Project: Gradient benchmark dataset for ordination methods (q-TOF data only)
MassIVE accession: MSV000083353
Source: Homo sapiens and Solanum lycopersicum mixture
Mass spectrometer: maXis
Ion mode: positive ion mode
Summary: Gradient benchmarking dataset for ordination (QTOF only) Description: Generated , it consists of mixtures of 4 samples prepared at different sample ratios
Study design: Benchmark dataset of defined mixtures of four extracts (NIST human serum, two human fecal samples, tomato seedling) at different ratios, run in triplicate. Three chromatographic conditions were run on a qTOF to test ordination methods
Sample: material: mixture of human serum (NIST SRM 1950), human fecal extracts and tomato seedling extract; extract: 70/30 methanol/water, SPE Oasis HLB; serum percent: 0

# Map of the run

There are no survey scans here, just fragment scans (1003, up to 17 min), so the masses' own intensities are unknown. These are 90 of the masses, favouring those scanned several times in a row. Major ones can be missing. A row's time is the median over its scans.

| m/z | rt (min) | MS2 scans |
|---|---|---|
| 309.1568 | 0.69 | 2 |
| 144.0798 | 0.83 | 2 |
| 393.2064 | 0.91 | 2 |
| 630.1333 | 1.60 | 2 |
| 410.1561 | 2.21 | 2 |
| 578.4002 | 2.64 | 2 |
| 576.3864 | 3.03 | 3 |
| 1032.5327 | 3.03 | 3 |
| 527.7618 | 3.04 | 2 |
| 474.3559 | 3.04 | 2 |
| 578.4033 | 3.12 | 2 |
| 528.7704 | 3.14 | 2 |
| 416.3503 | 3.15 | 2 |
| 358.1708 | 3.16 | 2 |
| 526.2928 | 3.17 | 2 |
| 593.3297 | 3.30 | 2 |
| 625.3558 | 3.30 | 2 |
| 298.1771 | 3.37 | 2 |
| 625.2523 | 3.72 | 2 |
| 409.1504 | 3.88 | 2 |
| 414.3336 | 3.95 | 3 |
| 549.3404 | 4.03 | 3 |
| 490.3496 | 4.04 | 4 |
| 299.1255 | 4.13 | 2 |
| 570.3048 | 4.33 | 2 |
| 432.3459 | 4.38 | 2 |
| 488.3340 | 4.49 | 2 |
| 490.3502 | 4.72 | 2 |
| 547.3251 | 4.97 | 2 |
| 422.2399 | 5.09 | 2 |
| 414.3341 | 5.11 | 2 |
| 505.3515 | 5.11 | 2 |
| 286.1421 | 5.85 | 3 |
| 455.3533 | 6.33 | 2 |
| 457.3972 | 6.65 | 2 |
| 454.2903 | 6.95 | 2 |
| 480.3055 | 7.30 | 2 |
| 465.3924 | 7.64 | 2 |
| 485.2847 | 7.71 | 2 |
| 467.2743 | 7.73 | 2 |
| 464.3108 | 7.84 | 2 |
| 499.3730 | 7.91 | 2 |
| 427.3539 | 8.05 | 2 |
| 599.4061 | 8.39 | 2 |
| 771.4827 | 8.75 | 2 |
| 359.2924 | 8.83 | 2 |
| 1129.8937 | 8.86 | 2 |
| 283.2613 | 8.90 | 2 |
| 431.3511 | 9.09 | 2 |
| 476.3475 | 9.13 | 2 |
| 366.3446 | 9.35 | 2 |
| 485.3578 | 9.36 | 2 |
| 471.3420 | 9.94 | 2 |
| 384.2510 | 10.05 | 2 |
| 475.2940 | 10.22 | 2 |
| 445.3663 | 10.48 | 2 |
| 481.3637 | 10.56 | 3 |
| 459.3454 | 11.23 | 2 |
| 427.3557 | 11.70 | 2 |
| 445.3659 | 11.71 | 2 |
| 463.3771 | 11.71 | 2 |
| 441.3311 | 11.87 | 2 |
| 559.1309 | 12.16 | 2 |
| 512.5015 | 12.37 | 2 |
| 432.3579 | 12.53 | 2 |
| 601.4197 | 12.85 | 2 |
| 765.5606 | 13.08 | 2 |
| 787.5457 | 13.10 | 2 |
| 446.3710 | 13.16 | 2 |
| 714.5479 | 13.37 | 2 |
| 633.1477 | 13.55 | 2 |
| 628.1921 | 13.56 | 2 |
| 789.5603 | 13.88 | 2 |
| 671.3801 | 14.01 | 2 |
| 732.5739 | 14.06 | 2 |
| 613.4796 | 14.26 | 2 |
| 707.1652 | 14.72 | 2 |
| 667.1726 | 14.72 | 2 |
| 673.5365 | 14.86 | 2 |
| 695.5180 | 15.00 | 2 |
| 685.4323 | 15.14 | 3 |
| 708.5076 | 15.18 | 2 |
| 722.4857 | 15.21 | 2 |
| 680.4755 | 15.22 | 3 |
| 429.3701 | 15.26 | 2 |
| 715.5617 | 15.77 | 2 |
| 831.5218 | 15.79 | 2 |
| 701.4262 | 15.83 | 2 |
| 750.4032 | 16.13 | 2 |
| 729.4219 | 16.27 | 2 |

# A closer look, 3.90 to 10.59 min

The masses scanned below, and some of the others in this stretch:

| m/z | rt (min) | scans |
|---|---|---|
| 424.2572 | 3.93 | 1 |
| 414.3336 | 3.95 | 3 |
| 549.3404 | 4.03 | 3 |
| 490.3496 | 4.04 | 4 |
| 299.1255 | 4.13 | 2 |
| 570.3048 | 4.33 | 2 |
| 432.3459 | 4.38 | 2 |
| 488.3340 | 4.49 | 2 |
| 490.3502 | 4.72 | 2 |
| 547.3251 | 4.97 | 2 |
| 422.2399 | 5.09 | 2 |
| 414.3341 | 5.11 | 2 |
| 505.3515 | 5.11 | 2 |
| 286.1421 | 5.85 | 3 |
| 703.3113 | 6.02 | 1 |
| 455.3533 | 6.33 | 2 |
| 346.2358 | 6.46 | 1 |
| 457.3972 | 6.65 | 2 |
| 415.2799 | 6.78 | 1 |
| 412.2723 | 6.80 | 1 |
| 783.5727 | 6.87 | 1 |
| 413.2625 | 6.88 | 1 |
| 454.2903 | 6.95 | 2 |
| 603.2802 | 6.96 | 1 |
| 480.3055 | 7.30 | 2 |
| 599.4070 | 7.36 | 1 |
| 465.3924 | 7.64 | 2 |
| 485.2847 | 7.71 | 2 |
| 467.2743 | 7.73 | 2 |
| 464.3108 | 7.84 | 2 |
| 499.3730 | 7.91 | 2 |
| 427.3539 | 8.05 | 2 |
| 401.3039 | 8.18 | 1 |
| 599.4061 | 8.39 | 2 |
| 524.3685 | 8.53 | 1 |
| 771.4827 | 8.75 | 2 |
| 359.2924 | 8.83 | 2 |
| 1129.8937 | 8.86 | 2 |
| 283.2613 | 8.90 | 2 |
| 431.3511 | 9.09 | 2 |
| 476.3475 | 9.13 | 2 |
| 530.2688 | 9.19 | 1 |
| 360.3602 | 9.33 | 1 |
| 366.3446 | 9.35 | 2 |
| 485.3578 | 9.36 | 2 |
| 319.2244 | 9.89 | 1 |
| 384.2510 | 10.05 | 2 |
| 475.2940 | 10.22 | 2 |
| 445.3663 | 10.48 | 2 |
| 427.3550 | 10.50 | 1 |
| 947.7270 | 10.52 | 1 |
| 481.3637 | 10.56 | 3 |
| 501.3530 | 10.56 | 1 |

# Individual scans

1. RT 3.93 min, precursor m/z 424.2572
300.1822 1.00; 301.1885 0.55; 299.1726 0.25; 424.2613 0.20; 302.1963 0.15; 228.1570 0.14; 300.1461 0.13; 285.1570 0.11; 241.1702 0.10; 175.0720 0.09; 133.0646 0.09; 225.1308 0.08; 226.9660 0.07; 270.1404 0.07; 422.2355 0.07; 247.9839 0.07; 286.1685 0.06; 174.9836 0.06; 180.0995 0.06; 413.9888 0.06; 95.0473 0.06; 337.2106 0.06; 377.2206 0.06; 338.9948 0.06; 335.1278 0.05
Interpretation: Best ion formula, uncertain: C25H34N3O3+. Possibly formed in the source.

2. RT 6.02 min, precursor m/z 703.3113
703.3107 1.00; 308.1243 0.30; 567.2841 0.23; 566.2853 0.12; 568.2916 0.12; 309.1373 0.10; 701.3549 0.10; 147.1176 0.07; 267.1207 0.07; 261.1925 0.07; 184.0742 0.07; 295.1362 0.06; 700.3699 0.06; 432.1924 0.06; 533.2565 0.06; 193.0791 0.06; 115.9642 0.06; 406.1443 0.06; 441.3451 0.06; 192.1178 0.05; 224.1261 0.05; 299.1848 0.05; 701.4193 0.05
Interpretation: Ion C36H41F2N8O5+; neutral C36H40F2N8O5, RDBE 20; structure open.

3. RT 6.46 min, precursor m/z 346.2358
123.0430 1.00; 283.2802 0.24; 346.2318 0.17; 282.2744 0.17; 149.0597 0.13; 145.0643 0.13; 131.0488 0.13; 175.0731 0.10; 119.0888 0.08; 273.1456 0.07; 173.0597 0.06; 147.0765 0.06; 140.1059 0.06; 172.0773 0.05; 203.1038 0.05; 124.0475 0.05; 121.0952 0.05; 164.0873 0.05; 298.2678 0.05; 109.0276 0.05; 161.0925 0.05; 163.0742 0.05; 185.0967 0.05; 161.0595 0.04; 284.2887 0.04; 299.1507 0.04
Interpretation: Fragment formulas: 149.0597 C9H9O2+, 145.0643 C10H9O+, 131.0488 C9H7O+, 123.0430 C7H7O2+. Composition C21H32NO3+; not identified further. Confidence 0.93.

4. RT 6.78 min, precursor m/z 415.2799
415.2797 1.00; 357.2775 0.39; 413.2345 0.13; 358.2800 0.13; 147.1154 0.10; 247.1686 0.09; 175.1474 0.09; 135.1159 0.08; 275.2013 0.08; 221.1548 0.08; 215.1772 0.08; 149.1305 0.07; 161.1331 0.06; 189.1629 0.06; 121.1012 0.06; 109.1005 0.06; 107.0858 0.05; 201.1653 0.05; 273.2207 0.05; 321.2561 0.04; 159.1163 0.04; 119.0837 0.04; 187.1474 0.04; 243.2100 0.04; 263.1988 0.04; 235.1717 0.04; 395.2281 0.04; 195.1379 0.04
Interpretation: Peaks explained: 357.2775 C24H37O2+, 247.1686 C16H23O2+, 175.1474 C13H19+. Composition C24H40NaO4+; not identified further. Confidence 1.00. Class: Steroids and steroid derivatives.

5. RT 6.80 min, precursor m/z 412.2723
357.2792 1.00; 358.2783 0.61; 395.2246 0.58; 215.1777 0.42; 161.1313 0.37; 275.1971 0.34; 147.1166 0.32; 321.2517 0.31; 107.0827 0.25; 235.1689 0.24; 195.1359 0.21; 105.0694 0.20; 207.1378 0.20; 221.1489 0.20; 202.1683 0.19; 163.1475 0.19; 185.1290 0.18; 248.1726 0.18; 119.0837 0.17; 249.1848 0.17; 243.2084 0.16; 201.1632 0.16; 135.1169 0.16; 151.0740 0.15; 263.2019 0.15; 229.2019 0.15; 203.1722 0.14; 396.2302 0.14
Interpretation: Fragments with one fitting formula: 163.1475 C12H19+, 147.1166 C11H15+, 135.1169 C10H15+, 105.0694 C8H9+.

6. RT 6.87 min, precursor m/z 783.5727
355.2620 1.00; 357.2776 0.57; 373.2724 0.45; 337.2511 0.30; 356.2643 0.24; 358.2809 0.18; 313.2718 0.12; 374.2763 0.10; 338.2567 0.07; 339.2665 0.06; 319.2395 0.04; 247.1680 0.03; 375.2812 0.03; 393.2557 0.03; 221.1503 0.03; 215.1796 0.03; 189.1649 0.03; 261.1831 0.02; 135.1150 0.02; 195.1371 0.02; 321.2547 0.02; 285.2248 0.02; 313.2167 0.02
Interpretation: Tentatively CC(CCC(=O)O)C1CCC2C3C(O)CC4CC(OC(=O)CCC(C)C5CCC6C7C(O)CC8CC(O)CCC8(C)C7CC(O)C56C)CCC4(C)C3CCC12C or a related isomer (C48H78O8, [M+H]+). Confidence 0.51.
Chance of each structure for C48H78O8 [M+H]+: 21% CC(CCC(=O)O)C1CCC2C3C(O)CC4CC(OC(=O)CCC(C)C5CCC6C7C(O)CC8CC(O)CCC8(C)C7CC(O)C56C)CCC4(C)C3CCC12C; 10% CC(CCC(=O)OC1CCC2(C)C(C1)CC(O)C1C2CC(O)C2(C)C(C(C)CCC(=O)O)CCC12)C1CCC2C3CCC4CC(O)CCC4(C)C3CC(O)C12C; 7% CC(CCC(=O)OC1CCC2(C)C(C1)CC(O)C1C2CC(O)C2(C)C(C(C)CCC(=O)O)CCC12)C1CCC2C3C(O)CC4CC(O)CCC4(C)C3CCC12C; 62% something else

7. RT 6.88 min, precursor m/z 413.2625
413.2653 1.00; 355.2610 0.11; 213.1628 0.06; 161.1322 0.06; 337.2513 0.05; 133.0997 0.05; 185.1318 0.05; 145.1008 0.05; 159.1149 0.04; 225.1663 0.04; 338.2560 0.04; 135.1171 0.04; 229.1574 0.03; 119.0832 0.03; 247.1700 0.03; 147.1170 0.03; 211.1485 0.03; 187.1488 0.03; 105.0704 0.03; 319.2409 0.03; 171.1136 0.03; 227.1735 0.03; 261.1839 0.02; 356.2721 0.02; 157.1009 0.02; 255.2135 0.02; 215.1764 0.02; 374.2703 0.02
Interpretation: Composition C24H38NaO4+; not identified further. Confidence 0.96. Class: Steroids and steroid derivatives. This scan alone may not settle the call.

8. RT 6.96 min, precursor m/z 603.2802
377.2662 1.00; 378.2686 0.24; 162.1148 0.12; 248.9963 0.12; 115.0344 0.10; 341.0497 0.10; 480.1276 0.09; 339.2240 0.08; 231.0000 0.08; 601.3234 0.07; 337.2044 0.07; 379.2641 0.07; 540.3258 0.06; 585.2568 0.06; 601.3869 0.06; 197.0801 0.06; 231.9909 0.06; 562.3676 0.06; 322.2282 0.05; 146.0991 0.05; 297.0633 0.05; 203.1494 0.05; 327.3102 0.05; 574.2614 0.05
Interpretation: A weak lead: SQMG 18:2, C27H48O11S, [M+Na]+. This scan alone may not settle the call. Confidence 0.65.

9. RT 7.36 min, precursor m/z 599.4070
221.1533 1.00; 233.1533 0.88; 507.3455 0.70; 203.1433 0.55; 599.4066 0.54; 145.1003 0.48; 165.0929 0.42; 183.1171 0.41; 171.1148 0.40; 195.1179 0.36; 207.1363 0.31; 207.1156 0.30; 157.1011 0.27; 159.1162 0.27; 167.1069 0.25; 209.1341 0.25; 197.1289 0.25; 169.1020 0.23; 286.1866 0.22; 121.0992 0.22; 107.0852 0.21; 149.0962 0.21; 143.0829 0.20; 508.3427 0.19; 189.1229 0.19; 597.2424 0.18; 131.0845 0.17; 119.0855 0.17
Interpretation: Composition C40H55O4+; not identified further. Confidence 0.96.

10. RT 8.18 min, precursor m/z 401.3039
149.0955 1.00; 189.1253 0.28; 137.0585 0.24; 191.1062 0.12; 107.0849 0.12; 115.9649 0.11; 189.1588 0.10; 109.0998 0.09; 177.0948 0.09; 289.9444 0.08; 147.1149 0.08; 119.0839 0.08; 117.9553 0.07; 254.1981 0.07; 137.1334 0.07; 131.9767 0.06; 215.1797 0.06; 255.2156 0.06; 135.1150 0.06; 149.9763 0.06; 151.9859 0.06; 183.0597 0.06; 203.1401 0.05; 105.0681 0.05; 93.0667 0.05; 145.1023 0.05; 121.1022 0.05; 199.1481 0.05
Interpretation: Fragments with one fitting formula: 149.0955 C10H13O+, 107.0849 C8H11+. Formula candidates: C26H41O3+ 0.18.

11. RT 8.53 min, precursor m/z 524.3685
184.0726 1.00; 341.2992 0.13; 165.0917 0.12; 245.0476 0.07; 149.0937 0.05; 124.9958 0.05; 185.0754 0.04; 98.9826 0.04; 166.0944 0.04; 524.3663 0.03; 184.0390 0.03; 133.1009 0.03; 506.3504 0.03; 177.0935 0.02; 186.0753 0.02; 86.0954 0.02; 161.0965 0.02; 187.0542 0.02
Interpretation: Composition C26H55NO7P+; not identified further. Confidence 1.00. Class: Glycerophospholipids.

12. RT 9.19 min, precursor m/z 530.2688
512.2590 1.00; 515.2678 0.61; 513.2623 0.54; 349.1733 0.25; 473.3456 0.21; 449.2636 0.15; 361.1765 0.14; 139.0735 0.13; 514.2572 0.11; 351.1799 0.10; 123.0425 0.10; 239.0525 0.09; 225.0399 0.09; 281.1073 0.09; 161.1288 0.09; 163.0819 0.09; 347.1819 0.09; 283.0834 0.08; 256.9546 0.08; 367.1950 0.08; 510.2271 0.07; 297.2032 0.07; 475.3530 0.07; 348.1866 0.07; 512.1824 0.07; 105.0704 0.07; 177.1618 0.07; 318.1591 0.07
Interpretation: Precursor loses H2O to 512.2590. Fragment formulas: 512.2590 C27H39NNaO7+, 351.1799 C19H27O6+, 139.0735 C6H12NaO2+. Best ion formula, uncertain: C27H41NNaO8+.

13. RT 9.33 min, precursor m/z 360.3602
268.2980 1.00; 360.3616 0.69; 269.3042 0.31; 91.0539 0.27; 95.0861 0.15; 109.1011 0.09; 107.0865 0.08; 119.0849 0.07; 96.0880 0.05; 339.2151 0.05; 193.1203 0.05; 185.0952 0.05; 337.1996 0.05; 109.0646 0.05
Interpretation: Fragments with one fitting formula: 119.0849 C9H11+, 109.1011 C8H13+, 91.0539 C7H7+.

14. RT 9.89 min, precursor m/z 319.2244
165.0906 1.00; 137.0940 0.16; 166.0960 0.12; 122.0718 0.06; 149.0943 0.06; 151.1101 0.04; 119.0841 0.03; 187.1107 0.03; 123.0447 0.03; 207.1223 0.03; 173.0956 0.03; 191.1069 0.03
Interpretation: Likely formula C20H30O3 ([M+H]+, ion C20H31O3+). Confidence 0.93. Class: Benzopyrans.
Chance of each structure for C20H30O3 [M+H]+: 48% CC(=O)C(C)CCCC1(C)CCc2c(C)c(O)c(C)c(C)c2O1; 14% CCCCCCC1(C)CCc2c(C=O)c(OC)c(C)c(C)c2O1; 8% Cc1c(C)c2c(c(C)c1O)CCC(C)(CC1CC(C)CCO1)O2; 4% Cc1c(C)c2c(c(C)c1O)CC(C)C(C)(C1CC(C)CCO1)O2; 26% something else

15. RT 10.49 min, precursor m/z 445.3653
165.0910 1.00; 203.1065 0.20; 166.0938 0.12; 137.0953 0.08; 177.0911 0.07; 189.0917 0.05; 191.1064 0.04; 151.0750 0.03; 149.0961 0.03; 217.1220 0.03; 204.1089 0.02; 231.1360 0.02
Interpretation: Composition C29H49O3+; not identified further. Confidence 1.00. Class: Prenol lipids.

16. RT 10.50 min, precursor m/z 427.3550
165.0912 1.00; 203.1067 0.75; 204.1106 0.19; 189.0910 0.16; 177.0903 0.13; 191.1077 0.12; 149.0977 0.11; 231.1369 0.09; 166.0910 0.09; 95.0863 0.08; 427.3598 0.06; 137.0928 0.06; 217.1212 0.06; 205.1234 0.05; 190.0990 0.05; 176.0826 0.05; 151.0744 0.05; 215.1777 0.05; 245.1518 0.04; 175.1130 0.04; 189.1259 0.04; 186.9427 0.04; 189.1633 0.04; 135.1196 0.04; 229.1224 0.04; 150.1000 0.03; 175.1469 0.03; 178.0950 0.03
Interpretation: Composition C29H47O2+; not identified further. Confidence 0.93. Class: Prenol lipids.
Chance of each structure: 14% CC(C)=CCCC(C)=CCCC(C)CCCC1(C)CCc2c(C)c(O)c(C)c(C)c2O1 as [M+H]+; 7% Cc1c(C)c2c(c(C)c1O)CC(=O)C(C)(CCCC(C)CCCC(C)CCCC(C)C)O2 as [M+H-H2O]+; 79% something else

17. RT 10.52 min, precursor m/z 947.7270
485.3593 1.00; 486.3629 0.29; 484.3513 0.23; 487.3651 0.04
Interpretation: Best ion formula, uncertain: C58H100NaO8+. Another ion of the same compound would help confirm this. Confidence 0.68.

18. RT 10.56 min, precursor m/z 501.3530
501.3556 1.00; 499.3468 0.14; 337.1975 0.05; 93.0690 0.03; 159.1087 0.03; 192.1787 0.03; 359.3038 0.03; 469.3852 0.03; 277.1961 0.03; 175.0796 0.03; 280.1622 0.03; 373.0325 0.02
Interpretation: Best ion formula, uncertain: C29H50NaO5+. This scan alone may not settle the call.

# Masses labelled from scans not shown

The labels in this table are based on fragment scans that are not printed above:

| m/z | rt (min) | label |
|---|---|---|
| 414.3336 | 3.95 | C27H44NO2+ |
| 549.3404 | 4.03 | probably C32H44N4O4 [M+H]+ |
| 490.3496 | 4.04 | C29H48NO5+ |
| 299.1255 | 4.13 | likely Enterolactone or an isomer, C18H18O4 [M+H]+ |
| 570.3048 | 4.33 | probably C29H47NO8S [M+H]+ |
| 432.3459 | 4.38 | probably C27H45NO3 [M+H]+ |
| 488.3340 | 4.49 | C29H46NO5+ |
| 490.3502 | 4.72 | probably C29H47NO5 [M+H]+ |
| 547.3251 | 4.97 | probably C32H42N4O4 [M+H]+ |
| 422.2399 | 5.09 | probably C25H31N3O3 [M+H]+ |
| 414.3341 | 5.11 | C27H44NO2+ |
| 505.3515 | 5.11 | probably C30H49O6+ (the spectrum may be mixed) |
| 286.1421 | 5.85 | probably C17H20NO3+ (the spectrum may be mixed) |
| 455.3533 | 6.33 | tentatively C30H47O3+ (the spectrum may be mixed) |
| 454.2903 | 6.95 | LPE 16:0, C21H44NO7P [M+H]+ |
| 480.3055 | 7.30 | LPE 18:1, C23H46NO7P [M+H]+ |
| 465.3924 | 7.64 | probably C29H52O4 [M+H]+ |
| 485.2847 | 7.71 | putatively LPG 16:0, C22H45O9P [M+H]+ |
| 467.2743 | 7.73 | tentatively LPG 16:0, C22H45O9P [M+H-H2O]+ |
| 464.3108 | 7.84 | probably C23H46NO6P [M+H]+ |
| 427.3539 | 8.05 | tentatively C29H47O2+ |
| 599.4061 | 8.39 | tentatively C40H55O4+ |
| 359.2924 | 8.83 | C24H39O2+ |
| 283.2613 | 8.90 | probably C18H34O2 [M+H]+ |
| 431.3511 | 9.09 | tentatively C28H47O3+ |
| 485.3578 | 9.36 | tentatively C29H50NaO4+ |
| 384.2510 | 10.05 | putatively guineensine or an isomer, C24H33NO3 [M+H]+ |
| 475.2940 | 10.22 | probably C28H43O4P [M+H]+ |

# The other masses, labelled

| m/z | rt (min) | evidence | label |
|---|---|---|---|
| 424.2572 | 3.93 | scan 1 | tentatively C25H34N3O3+ |
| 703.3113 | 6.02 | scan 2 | C36H41F2N8O5+ |
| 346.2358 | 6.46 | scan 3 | C21H32NO3+ |
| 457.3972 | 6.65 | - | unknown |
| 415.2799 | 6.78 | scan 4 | C24H40NaO4+ |
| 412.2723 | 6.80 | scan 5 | unknown |
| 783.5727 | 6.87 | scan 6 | tentatively CC(CCC(=O)O)C1CCC2C3C(O)CC4CC(OC(=O)CCC(C)C5CCC6C7C(O)CC8CC(O)CCC8(C)C7CC(O)C56C)CCC4(C)C3CCC12C or an isomer, C48H78O8 [M+H]+ |
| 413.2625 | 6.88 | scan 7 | probably C24H38NaO4+ |
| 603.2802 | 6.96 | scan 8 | tentatively SQMG 18:2, C27H48O11S [M+Na]+ |
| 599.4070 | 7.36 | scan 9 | C40H55O4+ |
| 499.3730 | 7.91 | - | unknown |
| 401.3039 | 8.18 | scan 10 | unknown |
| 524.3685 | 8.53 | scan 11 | C26H55NO7P+ |
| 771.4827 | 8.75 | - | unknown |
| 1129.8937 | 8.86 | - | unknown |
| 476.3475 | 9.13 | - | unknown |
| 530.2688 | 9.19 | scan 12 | tentatively C27H41NNaO8+ |
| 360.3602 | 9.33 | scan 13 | unknown |
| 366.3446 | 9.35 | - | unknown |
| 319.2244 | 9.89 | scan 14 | probably C20H30O3 [M+H]+ |
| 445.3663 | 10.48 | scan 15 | C29H49O3+ |
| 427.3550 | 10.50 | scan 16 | C29H47O2+ |
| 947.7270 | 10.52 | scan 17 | tentatively C58H100NaO8+ |
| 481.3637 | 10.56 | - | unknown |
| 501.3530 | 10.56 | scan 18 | tentatively C29H50NaO5+ |